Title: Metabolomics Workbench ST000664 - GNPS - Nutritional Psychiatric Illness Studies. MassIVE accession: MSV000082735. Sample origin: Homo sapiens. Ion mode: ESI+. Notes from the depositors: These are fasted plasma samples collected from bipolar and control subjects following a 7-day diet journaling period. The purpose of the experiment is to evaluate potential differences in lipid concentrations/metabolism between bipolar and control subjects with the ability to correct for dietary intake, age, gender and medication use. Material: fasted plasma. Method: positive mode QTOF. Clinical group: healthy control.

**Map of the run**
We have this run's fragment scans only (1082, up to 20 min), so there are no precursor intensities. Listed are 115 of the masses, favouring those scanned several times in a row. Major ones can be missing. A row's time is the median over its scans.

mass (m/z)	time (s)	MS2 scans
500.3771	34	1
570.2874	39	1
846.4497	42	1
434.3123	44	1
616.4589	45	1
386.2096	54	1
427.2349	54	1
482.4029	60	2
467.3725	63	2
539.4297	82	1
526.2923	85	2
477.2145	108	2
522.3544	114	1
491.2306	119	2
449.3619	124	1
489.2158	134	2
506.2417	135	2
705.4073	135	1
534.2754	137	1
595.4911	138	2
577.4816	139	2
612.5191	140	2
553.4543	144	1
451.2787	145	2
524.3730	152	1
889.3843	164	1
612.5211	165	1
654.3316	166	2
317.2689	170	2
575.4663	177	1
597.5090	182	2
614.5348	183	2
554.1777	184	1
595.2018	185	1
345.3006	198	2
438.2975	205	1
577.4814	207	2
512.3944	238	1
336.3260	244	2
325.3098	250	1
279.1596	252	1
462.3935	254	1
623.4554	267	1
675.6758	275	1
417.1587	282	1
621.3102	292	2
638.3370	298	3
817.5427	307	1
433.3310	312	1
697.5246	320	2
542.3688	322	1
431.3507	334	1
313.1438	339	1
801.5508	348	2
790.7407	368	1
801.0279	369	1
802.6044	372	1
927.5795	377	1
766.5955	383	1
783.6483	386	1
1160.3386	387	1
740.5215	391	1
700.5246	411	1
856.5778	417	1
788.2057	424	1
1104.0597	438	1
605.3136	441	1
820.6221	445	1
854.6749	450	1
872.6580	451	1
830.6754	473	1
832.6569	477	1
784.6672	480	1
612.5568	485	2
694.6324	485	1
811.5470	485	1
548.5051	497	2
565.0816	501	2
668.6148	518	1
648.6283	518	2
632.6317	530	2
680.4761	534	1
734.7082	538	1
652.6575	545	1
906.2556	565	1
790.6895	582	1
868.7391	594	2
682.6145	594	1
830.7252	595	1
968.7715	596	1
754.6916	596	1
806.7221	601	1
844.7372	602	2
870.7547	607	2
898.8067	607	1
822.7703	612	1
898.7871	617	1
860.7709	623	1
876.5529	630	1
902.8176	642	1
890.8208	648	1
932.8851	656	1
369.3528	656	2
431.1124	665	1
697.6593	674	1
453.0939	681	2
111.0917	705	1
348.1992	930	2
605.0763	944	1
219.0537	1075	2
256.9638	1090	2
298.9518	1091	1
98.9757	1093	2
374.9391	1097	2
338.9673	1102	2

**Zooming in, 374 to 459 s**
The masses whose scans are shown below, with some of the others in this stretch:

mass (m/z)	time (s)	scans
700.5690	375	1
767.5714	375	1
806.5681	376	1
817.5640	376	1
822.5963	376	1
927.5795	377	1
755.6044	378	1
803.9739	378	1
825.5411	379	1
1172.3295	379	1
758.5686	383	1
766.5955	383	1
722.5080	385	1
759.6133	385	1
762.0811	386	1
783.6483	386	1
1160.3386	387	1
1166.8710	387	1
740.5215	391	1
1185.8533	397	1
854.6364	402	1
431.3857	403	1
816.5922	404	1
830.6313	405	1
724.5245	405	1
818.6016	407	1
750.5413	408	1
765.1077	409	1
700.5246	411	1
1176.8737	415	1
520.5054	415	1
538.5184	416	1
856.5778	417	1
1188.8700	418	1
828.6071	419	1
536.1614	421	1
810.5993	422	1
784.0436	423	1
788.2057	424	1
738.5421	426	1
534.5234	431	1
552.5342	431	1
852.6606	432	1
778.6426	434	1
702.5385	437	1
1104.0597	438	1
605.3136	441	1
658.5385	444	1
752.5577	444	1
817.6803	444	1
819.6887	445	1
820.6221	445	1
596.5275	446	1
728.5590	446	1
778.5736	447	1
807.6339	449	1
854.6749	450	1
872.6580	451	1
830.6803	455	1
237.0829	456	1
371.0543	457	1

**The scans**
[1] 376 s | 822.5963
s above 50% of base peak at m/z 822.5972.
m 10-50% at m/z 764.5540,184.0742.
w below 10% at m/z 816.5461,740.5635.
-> Level 4: C47H85NO8P+.
Fragment ions: m/z 184.0742 C5H15NO4P+; m/z 740.5635 C42H79NO7P+ (loss of C5H6O); m/z 822.5972 precursor

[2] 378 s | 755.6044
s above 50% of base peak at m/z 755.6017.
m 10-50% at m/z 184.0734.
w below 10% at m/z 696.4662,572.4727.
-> Likely formula C43H83N2O6P ([M+H]+, ion C43H84N2O6P+). Confidence 0.97.
Fragment ions: m/z 184.0734 C5H15NO4P+; m/z 755.6017 precursor

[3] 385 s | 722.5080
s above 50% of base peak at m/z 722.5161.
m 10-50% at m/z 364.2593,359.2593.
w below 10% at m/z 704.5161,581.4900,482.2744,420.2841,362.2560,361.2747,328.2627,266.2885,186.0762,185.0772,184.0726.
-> Ion formula C41H73NO7P+; adduct and structure open. Confidence 1.00.
Fragment ions: m/z 184.0726 C5H15NO4P+; m/z 328.2627 C22H34NO+; m/z 359.2593 C23H35O3+; m/z 361.2747 C23H37O3+; m/z 364.2593 C18H39NO4P+; m/z 722.5161 precursor

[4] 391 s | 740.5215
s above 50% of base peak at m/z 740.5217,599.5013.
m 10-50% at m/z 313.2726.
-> Ion formula C41H75NO8P+; adduct and structure open. Confidence 0.97. Class: Glycerophospholipids.
Fragment ions: m/z 313.2726 C19H37O3+; m/z 599.5013 C39H67O4+; m/z 740.5217 precursor

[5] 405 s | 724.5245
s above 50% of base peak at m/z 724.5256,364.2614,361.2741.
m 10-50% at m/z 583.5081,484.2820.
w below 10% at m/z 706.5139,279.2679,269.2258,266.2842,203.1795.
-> A weak lead: PE O-36:5, C41H74NO7P, [M+H]+. Confidence 0.59.
Fragment ions: m/z 203.1795 C15H23+; m/z 266.2842 C18H36N+; m/z 269.2258 C20H29+; m/z 279.2679 C19H35O+; m/z 361.2741 C23H37O3+; m/z 364.2614 C18H39NO4P+; m/z 484.2820 C25H43NO6P+; m/z 583.5081 C39H67O3+; m/z 706.5139 C41H73NO6P+ (loss of H2O); m/z 724.5256 precursor

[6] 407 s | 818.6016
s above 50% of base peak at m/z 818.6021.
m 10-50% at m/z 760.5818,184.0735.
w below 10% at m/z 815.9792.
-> ether phosphatidylcholine; PC O-40:7; C48H84NO7P; [M+H]+.
Fragment ions: m/z 184.0735 C5H15NO4P+; m/z 760.5818 C46H81O6P+•; m/z 818.6021 precursor

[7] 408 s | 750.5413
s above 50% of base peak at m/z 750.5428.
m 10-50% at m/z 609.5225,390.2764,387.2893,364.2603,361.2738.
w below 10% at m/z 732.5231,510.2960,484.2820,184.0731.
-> Ion formula C43H77NO7P+; adduct and structure open. Confidence 1.00.
Fragment ions: m/z 184.0731 C5H15NO4P+; m/z 361.2738 C23H37O3+; m/z 364.2603 C18H39NO4P+; m/z 387.2893 C25H39O3+; m/z 390.2764 C20H41NO4P+; m/z 484.2820 C25H43NO6P+; m/z 510.2960 C27H45NO6P+; m/z 750.5428 precursor

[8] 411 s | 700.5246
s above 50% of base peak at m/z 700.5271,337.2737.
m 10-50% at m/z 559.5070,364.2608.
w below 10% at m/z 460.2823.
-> A weak lead: PE O-34:3, C39H74NO7P, [M+H]+. Confidence 0.58.
Fragment ions: m/z 337.2737 C21H37O3+; m/z 364.2608 C18H39NO4P+; m/z 460.2823 C23H43NO6P+; m/z 559.5070 C37H67O3+; m/z 700.5271 precursor

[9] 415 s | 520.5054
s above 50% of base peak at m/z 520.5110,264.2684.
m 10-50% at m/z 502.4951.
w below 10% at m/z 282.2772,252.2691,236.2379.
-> Ion formula C34H66NO2+; adduct and structure open. Confidence 1.00. Class: Sphingolipids.
Fragment ions: m/z 236.2379 C16H30N+; m/z 252.2691 C17H34N+; m/z 264.2684 C18H34N+; m/z 520.5110 precursor

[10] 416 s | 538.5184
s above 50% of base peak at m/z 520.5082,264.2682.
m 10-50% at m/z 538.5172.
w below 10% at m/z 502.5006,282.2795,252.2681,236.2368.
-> ceramide; Cer 18:1;O2/16:0; C34H67NO3; [M+H]+. Double-bond positions are not determined.
Fragment ions: m/z 236.2368 C16H30N+; m/z 252.2681 C17H34N+; m/z 264.2682 C18H34N+; m/z 282.2795 C18H36NO+; m/z 502.5006 C34H64NO+ (loss of 2 H2O); m/z 520.5082 C34H66NO2+ (loss of H2O); m/z 538.5172 precursor

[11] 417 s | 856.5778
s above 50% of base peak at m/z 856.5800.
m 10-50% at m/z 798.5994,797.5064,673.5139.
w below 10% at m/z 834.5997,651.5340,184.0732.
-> Likely formula C48H84NO8P ([M+Na]+, ion C48H84NNaO8P+). Confidence 0.91.
Fragment ions: m/z 797.5064 C45H75NaO8P+ (loss of C3H9N); m/z 856.5800 precursor

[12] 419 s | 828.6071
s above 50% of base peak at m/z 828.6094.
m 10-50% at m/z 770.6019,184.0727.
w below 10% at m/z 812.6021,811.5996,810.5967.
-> A weak lead: PC 38:3;O, C46H86NO9P, [M+H]+. Confidence 0.65.
Fragment ions: m/z 184.0727 C5H15NO4P+; m/z 770.6019 C44H85NO7P+ (loss of C2H2O2); m/z 810.5967 C46H85NO8P+ (loss of H2O); m/z 828.6094 precursor

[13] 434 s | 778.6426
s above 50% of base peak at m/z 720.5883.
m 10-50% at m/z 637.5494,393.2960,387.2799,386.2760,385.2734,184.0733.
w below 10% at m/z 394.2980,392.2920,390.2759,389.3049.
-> Likely the lipid SM 37:1;O3 (C42H85N2O7P, [M+NH4]+). This scan alone may not settle the call. Confidence 0.70.
Fragment ions: m/z 386.2760 C16H41N3O5P+; m/z 720.5883 C40H83NO7P+ (loss of C2H6N2)

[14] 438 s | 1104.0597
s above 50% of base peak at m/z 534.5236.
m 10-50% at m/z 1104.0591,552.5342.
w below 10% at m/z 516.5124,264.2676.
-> Tentative composition C70H139N2O6+. Much of the strong signal is not assigned to this ion.

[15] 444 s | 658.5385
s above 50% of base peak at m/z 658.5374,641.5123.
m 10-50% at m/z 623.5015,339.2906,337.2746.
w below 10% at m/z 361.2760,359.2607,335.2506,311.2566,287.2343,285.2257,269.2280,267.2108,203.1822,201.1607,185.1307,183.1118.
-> Fragments are those of a diacylglycerol. Mass fits DG 38:6, C41H68O5, as [M+NH4]+. Only the total of carbons and double bonds is known.
Fragment ions: m/z 267.2108 C20H27+; m/z 269.2280 C20H29+; m/z 311.2566 C19H35O3+; m/z 337.2746 C21H37O3+; m/z 339.2906 C21H39O3+; m/z 359.2607 C23H35O3+; m/z 361.2760 C23H37O3+; m/z 623.5015 C41H67O4+ (loss of H2O + NH3); m/z 641.5123 C41H69O5+ (loss of NH3); m/z 658.5374 precursor

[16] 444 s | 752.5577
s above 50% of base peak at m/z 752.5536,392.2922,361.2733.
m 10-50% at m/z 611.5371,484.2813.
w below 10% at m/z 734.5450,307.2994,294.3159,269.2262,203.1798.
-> Tentative: PE O-38:5 (C43H78NO7P, [M+H]+). Sum composition; the individual chains are not resolved.
Fragment ions: m/z 203.1798 C15H23+; m/z 269.2262 C20H29+; m/z 294.3159 C20H40N+; m/z 307.2994 C21H39O+; m/z 361.2733 C23H37O3+; m/z 392.2922 C20H43NO4P+; m/z 484.2813 C25H43NO6P+; m/z 752.5536 precursor

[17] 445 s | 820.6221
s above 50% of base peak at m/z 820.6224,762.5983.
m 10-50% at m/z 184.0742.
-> Likely the lipid PC O-40:6 (C48H86NO7P, [M+H]+). Confidence 0.81.
Fragment ions: m/z 184.0742 C5H15NO4P+; m/z 762.5983 C46H83O6P+•; m/z 820.6224 precursor

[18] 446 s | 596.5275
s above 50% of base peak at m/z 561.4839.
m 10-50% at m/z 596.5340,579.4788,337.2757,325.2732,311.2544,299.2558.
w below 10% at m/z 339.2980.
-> diacylglycerol; DG 33:2; C36H66O5; [M+NH4]+.
Fragment ions: m/z 325.2732 C20H37O3+; m/z 337.2757 C21H37O3+

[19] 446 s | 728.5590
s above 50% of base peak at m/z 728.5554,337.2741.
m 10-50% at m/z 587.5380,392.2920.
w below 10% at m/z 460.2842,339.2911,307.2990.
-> A weak lead: PE O-36:3, C41H78NO7P, [M+H]+. Confidence 0.52.
Fragment ions: m/z 307.2990 C21H39O+; m/z 337.2741 C21H37O3+; m/z 339.2911 C21H39O3+; m/z 392.2920 C20H43NO4P+; m/z 460.2842 C23H43NO6P+; m/z 587.5380 C39H71O3+; m/z 728.5554 precursor

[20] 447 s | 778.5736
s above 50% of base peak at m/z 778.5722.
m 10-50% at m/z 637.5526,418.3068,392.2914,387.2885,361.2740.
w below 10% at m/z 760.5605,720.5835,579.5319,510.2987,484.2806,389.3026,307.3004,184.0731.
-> A weak lead: PE O-40:6, C45H80NO7P, [M+H]+. Confidence 0.55.
Fragment ions: m/z 184.0731 C5H15NO4P+; m/z 307.3004 C21H39O+; m/z 361.2740 C23H37O3+; m/z 387.2885 C25H39O3+; m/z 392.2914 C20H43NO4P+; m/z 418.3068 C22H45NO4P+; m/z 484.2806 C25H43NO6P+; m/z 510.2987 C27H45NO6P+; m/z 760.5605 C45H79NO6P+ (loss of H2O); m/z 778.5722 precursor

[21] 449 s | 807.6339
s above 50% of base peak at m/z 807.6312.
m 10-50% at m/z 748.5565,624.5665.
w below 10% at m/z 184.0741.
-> Ion formula C45H89N2NaO6P+; adduct and structure open.

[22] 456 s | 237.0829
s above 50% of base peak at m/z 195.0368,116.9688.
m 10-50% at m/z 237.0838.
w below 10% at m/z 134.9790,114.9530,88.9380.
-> Likely inorganic or metal-containing ion. Confidence 0.93.

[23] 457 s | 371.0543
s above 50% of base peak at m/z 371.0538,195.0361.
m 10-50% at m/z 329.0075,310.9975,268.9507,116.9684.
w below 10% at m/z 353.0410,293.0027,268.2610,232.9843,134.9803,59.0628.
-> Likely metal adduct ion. Confidence 0.78.

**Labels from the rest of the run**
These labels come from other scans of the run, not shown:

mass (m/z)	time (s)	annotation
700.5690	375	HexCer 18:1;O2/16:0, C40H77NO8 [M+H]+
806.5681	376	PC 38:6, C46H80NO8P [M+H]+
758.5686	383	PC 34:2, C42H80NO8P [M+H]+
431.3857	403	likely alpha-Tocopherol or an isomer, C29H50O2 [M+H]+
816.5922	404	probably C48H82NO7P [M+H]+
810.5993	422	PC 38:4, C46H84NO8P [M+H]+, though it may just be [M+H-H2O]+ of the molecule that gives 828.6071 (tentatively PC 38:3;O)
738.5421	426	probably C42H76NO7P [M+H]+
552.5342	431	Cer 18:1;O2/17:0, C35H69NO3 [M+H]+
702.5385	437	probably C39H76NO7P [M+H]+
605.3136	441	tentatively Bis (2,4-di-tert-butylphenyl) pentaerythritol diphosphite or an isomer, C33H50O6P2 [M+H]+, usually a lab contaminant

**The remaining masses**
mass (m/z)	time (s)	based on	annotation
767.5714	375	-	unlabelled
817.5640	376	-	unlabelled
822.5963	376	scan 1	C47H85NO8P+
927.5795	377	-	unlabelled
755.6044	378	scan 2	probably C43H83N2O6P [M+H]+
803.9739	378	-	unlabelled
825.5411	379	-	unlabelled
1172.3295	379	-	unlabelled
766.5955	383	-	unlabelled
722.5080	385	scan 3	C41H73NO7P+
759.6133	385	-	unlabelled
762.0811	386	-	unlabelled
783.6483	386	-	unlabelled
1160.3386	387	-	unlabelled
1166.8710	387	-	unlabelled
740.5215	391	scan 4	C41H75NO8P+
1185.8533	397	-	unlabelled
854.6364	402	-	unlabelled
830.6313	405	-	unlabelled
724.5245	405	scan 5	tentatively PE O-36:5, C41H74NO7P [M+H]+
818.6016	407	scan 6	PC O-40:7, C48H84NO7P [M+H]+
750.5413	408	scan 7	C43H77NO7P+
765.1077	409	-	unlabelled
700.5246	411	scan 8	tentatively PE O-34:3, C39H74NO7P [M+H]+
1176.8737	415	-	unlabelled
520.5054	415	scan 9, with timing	probably [M+H-H2O]+ of the molecule that gives 538.5184 (Cer 18:1;O2/16:0)
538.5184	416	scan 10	Cer 18:1;O2/16:0, C34H67NO3 [M+H]+
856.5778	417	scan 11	probably C48H84NO8P [M+Na]+
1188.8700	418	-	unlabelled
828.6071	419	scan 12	tentatively PC 38:3;O, C46H86NO9P [M+H]+
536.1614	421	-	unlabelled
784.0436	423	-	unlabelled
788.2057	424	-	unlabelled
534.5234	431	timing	probably [M+H-H2O]+ of the molecule that gives 552.5342 (Cer 18:1;O2/17:0)
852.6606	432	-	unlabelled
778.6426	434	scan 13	likely SM 37:1;O3, C42H85N2O7P [M+NH4]+
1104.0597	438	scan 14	tentatively C70H139N2O6+ (the spectrum may be mixed)
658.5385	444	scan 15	DG 38:6, C41H68O5 [M+NH4]+
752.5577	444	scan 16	tentatively PE O-38:5 or an isomer, C43H78NO7P [M+H]+
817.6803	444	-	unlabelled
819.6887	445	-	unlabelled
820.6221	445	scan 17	likely PC O-40:6, C48H86NO7P [M+H]+
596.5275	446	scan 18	DG 33:2, C36H66O5 [M+NH4]+
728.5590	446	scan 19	tentatively PE O-36:3, C41H78NO7P [M+H]+
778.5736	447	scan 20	tentatively PE O-40:6, C45H80NO7P [M+H]+
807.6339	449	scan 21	probably C45H89N2NaO6P+
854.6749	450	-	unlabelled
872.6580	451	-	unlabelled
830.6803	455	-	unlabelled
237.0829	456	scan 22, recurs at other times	probably an inorganic or metal-containing ion (perhaps background, or a peak's tail)
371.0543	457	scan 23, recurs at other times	probably a metal adduct ion (perhaps background, or a peak's tail)

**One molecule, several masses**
- At 416 s, 2 masses probably come from one molecule, Cer 18:1;O2/16:0 (C34H67NO3): 538.5184 [M+H]+ and 520.5054 [M+H-H2O]+.
- At 431 s, 2 masses probably come from one molecule, Cer 18:1;O2/17:0 (C35H69NO3): 552.5342 [M+H]+ and 534.5234 [M+H-H2O]+.